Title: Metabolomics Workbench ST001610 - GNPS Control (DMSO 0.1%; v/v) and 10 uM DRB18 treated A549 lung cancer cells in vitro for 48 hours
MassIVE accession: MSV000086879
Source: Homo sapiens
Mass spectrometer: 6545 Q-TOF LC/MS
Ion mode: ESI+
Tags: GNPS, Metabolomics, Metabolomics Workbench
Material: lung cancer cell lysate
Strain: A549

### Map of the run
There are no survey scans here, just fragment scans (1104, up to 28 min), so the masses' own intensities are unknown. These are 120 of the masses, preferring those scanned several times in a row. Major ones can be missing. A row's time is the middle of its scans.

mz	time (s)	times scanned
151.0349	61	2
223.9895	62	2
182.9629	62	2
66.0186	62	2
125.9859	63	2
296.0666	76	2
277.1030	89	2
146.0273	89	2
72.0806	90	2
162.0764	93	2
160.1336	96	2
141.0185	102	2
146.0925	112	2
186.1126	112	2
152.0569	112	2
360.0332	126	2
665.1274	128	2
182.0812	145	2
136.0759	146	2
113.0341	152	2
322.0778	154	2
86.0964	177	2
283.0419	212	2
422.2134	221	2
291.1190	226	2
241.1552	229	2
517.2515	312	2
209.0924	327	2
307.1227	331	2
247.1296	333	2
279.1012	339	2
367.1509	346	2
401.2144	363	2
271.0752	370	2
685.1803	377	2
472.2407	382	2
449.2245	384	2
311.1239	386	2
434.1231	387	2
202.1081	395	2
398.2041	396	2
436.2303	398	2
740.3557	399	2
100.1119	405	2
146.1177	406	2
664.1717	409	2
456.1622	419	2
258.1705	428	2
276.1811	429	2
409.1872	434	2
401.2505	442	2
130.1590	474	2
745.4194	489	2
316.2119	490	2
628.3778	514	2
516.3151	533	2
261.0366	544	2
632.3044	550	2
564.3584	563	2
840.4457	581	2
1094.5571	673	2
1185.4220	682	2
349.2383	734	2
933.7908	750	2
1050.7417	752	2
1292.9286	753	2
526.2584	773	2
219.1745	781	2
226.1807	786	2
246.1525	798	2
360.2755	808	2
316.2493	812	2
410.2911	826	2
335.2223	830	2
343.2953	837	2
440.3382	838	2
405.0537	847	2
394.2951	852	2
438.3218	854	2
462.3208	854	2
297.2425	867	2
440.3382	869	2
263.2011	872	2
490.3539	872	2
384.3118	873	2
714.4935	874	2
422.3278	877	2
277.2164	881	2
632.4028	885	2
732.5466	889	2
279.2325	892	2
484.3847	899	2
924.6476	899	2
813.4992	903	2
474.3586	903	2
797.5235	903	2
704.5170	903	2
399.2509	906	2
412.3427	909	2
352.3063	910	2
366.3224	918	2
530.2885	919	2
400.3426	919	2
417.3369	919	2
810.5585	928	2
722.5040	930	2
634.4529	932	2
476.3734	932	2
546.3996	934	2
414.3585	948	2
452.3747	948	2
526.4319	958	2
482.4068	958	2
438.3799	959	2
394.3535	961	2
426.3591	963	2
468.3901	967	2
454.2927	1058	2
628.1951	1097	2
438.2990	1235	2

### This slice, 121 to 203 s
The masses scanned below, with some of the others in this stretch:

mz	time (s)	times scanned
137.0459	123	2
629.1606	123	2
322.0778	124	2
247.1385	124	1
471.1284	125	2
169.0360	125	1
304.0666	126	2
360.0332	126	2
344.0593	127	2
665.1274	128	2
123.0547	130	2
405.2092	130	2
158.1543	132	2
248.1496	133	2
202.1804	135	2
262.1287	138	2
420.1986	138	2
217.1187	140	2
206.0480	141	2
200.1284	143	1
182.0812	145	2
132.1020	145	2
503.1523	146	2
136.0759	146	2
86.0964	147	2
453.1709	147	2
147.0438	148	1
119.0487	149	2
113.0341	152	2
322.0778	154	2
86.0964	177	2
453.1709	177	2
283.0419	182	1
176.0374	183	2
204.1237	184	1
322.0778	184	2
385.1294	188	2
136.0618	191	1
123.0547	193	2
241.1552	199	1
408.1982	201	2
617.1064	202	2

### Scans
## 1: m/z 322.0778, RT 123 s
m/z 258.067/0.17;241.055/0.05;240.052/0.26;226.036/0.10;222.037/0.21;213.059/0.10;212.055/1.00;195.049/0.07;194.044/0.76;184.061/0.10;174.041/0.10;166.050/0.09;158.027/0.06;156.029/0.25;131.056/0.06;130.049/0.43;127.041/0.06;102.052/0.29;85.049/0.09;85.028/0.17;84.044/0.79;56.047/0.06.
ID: Likely formula C11H15NO10 ([M+H]+, ion C11H16NO10+). (p = 0.97). Likely class: Carboxylic acids and derivatives.
Peak formulas, by exact mass:
  212.055: C9H10NO5+
  194.044: C9H8NO4+
  166.050: C8H8NO3+
  156.029: C6H6NO4+
  85.028: C4H5O2+
  84.044: C4H6NO+

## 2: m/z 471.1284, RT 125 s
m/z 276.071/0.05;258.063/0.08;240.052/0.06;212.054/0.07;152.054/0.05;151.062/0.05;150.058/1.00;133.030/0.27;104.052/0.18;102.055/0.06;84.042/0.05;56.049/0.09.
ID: Fragments with one fitting formula: 102.055 C4H8NO2+, 56.049 C3H6N+.

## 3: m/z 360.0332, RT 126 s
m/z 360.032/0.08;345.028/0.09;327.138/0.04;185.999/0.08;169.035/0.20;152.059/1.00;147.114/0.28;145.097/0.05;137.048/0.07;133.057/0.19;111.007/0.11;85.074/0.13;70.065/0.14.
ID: Appears at about the same time as scan 1, and together they fit one molecule, C11H15NO10, as [M+H]+ there and [M+K]+ here. So this ion is probably C11H15KNO10+.
Peak formulas, by exact mass:
  360.032: C11H15KNO10+ precursor
  111.007: C5H3O3+
  70.065: C4H8N+

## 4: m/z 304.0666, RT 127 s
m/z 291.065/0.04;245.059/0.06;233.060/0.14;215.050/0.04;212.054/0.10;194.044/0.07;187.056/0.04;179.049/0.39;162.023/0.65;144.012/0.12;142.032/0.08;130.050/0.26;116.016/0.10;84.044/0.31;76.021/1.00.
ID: The ion is C11H14NO9+. This ion alone may not settle the call. Much of the strong signal is not assigned to this ion.

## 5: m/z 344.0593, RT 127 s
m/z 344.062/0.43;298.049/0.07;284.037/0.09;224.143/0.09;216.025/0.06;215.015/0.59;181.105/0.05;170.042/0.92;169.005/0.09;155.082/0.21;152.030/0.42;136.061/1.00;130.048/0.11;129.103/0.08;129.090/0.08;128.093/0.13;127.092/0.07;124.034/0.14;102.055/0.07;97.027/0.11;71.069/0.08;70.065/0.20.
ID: Appears at about the same time as scan 1, and the two masses fit one molecule, C11H15NO10, as [M+H]+ there and [M+Na]+ here. That would make the ion C11H15NNaO10+.
Peak formulas, by exact mass:
  344.062: C11H15NNaO10+ precursor
  284.037: C9H11NNaO8+ loss of C2H4O2
  215.015: C6H8NaO7+
  170.042: C5H9NNaO4+
  136.061: C4H10NO4+
  130.048: C3H9NNaO3+
  129.090: C7H13O2+
  102.055: C4H8NO2+
  70.065: C4H8N+

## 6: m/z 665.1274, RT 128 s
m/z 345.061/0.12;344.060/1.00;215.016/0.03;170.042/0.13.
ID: Ion formula probably C22H30N2NaO20+. (p = 0.73). Likely class: Carboxylic acids and derivatives.
Peak formulas, by exact mass:
  170.042: C5H9NNaO4+

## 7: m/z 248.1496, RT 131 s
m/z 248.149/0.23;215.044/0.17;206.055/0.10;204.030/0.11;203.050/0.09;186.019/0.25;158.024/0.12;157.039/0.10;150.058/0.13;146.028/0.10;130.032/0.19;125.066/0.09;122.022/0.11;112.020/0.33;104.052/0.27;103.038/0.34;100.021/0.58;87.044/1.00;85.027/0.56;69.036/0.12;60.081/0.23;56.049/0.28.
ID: A weak lead: CAR 4:0;O, C11H21NO5, [M+H]+. Much of the strong signal is not assigned to this ion.

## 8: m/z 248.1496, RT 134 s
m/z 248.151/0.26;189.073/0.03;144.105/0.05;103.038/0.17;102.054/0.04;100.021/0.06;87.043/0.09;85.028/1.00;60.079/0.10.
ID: [M+H]+ of CAR 4:0;O, C11H21NO5; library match, given at the level the spectrum supports. The places of the oxygens and of any double bond are not determined. (acylcarnitine).
Peak formulas, by exact mass:
  248.151: C11H22NO5+ precursor
  103.038: C4H7O3+
  85.028: C4H5O2+

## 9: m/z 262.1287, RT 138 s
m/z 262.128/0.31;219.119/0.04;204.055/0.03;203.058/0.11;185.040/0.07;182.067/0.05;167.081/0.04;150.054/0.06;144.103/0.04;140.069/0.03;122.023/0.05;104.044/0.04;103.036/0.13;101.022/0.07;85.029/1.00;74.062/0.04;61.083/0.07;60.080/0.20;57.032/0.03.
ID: [M+H]+ of CAR 4:1;O2, C11H19NO6 (rule-based lipid annotation). The places of the oxygens and of any double bond are not determined.
Peak formulas, by exact mass:
  262.128: C11H20NO6+ precursor
  150.054: C8H8NO2+
  122.023: C6H4NO2+
  85.029: C4H5O2+
  60.080: C3H10N+

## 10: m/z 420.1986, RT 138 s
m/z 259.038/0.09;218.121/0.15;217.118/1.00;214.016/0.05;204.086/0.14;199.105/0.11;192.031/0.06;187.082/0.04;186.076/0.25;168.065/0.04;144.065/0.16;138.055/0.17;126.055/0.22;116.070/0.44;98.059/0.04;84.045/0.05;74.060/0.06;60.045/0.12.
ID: Likely formula C17H29N3O9 ([M+H]+, ion C17H30N3O9+). (p = 0.98). Likely class: Organooxygen compounds.
Peak formulas, by exact mass:
  217.118: C9H17N2O4+
  204.086: C8H14NO5+
  186.076: C8H12NO4+
  144.065: C6H10NO3+
  138.055: C7H8NO2+
  126.055: C6H8NO2+
  116.070: C5H10NO2+
  84.045: C4H6NO+
  74.060: C3H8NO+
  60.045: C2H6NO+
Ranked candidates for C17H29N3O9 [M+H]+:
  20% CC(=O)NC1C(OC(C)C(N)C(=O)N2CCCC2C(=O)O)OC(CO)C(O)C1O (in silico)
  80% none of these

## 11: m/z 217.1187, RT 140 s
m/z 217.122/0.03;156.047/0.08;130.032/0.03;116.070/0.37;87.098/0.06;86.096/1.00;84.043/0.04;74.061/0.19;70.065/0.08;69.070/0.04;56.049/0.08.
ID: The ion is C9H17N2O4+. (p = 1.00). Likely class: Carboxylic acids and derivatives.
Peak formulas, by exact mass:
  116.070: C5H10NO2+
  86.096: C5H12N+
  74.061: C3H8NO+
  70.065: C4H8N+
  69.070: C5H9+
  56.049: C3H6N+

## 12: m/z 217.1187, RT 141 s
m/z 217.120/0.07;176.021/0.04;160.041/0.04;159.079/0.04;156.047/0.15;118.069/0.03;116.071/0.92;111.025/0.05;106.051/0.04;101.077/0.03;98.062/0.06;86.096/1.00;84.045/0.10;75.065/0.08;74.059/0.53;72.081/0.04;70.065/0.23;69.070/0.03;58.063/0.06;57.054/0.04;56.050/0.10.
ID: Fragments with one fitting formula: 116.071 C5H10NO2+, 86.096 C5H12N+, 84.045 C4H6NO+, 70.065 C4H8N+, 56.050 C3H6N+.

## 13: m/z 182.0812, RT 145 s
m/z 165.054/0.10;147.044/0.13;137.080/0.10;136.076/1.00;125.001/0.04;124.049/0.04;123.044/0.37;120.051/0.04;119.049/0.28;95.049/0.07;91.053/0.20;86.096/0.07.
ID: Tyrosine, C9H11NO3, [M+H]+, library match (level 2). SMILES NC(Cc1ccc(O)cc1)C(=O)O. Compound class: Organic acids and derivatives / Carboxylic acids and derivatives.
Peak formulas, by exact mass:
  165.054: C9H9O3+ loss of NH3
  147.044: C9H7O2+ loss of H2O + NH3
  136.076: C8H10NO+ loss of CH2O2
  123.044: C7H7O2+ loss of C2H5NO
  119.049: C8H7O+ loss of CH5NO2
  95.049: C6H7O+ loss of C3H5NO2
  91.053: C7H7+ loss of C2H5NO3

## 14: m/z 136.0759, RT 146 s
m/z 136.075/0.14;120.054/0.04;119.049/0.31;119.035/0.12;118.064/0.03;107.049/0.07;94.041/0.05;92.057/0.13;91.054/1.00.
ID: The ion is C8H10NO+. Possibly formed in the source. (p = 1.00).
Peak formulas, by exact mass:
  136.075: C8H10NO+ precursor
  119.049: C8H7O+ loss of NH3
  107.049: C7H7O+ loss of CH3N
  91.054: C7H7+ loss of CH3NO

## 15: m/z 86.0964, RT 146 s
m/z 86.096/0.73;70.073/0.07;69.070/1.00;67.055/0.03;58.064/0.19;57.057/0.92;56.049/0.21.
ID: The ion is C5H12N+. (p = 0.95).
Peak formulas, by exact mass:
  86.096: C5H12N+ precursor
  69.070: C5H9+ loss of NH3
  58.064: C3H8N+ loss of C2H4
  56.049: C3H6N+ loss of C2H6

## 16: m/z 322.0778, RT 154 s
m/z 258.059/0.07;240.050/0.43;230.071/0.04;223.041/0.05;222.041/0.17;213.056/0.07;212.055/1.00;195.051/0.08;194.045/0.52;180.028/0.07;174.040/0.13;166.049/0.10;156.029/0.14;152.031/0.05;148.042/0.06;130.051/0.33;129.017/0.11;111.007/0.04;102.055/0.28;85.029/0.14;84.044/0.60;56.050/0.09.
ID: Likely formula C11H15NO10 ([M+H]+, ion C11H16NO10+). (p = 0.98). Likely class: Carboxylic acids and derivatives.
Peak formulas, by exact mass:
  240.050: C10H10NO6+
  212.055: C9H10NO5+
  194.045: C9H8NO4+
  174.040: C6H8NO5+
  166.049: C8H8NO3+
  156.029: C6H6NO4+
  129.017: C5H5O4+
  111.007: C5H3O3+
  102.055: C4H8NO2+
  85.029: C4H5O2+
  84.044: C4H6NO+
  56.050: C3H6N+

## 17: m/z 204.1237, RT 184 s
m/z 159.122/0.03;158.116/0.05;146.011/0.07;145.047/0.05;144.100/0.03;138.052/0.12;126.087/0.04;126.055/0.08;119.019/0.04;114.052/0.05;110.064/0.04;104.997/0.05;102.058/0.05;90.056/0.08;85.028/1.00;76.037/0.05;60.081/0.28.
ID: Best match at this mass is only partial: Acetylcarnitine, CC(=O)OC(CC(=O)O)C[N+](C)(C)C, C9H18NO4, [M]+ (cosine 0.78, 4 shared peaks). Tentative formulas, best first: C9H18NO4+, score 0.71. If right, neutral C9H17NO4, [M+H]+. If C9H18NO4+: peaks explained: 158.116 C8H16NO2+, 126.055 C6H8NO2+, 85.028 C4H5O2+, 60.081 C3H10N+.

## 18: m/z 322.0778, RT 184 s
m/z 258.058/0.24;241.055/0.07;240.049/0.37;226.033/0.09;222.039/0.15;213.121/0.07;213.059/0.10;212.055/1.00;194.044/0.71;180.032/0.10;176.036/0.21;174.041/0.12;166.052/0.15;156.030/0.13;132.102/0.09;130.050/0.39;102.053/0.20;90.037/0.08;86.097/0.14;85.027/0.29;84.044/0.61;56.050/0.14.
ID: Likely formula C11H15NO10 ([M+H]+, ion C11H16NO10+). (p = 0.97). Likely class: Carboxylic acids and derivatives.
Peak formulas, by exact mass:
  240.049: C10H10NO6+
  226.033: C9H8NO6+
  222.039: C10H8NO5+
  212.055: C9H10NO5+
  194.044: C9H8NO4+
  156.030: C6H6NO4+
  130.050: C5H8NO3+
  86.097: C5H12N+
  84.044: C4H6NO+
  56.050: C3H6N+

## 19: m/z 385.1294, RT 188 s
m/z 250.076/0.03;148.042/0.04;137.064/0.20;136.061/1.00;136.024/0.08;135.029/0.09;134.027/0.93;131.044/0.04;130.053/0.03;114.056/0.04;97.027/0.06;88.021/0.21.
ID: Putatively S-adenosylhomocysteine (C14H20N6O5S, [M+H]+): O=C(O)C(N)CCSCC1OC(n2cnc3c(N)ncnc32)C(O)C1O Regioisomers cannot be ruled out by MS2. Compound class: Nucleosides, nucleotides, and analogues > 5-deoxyribonucleosides.
Peak formulas, by exact mass:
  250.076: C10H12N5OS+
  148.042: C5H10NO2S+
  136.061: C5H6N5+ protonated adenine
  134.027: C4H8NO2S+
  97.027: C5H5O2+
  88.021: C3H6NS+

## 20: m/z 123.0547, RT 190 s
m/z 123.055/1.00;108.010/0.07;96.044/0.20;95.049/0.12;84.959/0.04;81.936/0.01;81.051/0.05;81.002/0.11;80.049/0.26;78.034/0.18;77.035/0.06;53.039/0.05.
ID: Mass differences fit HCN to 96.044, HNCO to 80.049. Fragments with one fitting formula: 95.049 C6H7O+, 80.049 C5H6N+, 78.034 C5H4N+, 53.039 C4H5+.

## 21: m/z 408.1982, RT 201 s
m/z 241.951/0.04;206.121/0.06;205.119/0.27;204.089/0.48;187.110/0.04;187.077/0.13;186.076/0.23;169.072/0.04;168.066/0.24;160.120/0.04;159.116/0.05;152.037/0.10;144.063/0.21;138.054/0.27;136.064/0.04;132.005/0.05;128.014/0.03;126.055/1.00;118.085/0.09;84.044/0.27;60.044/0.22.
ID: Likely formula C16H29N3O9 ([M+H]+, ion C16H30N3O9+). (p = 0.97). Likely class: Organooxygen compounds.
Peak formulas, by exact mass:
  205.119: C8H17N2O4+
  204.089: C11H12N2O2+•
  186.076: C8H12NO4+
  168.066: C8H10NO3+
  159.116: C12H15+
  138.054: C7H8NO2+
  126.055: C6H8NO2+
  84.044: C4H6NO+
  60.044: C2H6NO+
Ranked candidates for C16H29N3O9 [M+H]+:
  20% CC(=O)NC1C(OCC(N)C(=O)NC(C(=O)O)C(C)C)OC(CO)C(O)C1O (in silico)
  80% none of these

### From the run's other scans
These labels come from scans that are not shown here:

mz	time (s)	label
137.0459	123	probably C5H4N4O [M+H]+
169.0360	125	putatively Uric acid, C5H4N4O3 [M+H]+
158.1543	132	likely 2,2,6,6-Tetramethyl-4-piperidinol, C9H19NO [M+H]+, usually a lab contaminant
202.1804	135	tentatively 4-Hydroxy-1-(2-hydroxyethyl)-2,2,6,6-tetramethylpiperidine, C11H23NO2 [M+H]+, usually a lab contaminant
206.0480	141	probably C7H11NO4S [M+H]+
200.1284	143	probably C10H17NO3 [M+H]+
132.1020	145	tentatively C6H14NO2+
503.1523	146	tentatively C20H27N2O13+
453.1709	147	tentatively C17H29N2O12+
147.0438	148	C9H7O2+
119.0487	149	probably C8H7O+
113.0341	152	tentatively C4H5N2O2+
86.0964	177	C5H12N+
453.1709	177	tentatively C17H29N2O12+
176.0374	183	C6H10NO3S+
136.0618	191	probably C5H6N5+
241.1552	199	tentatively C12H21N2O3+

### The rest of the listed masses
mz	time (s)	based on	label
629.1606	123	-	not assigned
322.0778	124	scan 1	probably C11H15NO10 [M+H]+
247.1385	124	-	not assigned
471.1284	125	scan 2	not assigned
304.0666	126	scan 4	probably C11H14NO9+ (the spectrum may be mixed)
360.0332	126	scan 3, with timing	probably [M+K]+ of the molecule that gives 322.0778 (C11H15NO10)
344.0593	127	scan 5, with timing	probably [M+Na]+ of the molecule that gives 322.0778 (C11H15NO10)
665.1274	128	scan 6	tentatively C22H30N2NaO20+
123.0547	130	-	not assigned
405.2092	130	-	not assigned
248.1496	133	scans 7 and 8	putatively CAR 4:0;O, C11H21NO5 [M+H]+
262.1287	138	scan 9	CAR 4:1;O2, C11H19NO6 [M+H]+
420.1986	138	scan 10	probably C17H29N3O9 [M+H]+
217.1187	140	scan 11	C9H17N2O4+
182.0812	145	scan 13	putatively Tyrosine, C9H11NO3 [M+H]+
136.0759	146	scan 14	C8H10NO+
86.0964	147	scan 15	C5H12N+
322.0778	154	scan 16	probably C11H15NO10 [M+H]+
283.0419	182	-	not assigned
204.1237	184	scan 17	not assigned
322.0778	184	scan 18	probably C11H15NO10 [M+H]+
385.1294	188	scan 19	putatively S-adenosylhomocysteine, C14H20N6O5S [M+H]+
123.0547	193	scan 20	not assigned
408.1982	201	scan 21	probably C16H29N3O9 [M+H]+
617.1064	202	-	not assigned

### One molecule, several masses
- At 124 s, 3 masses probably come from one molecule, C11H15NO10: 322.0778 [M+H]+, 344.0593 [M+Na]+ and 360.0332 [M+K]+.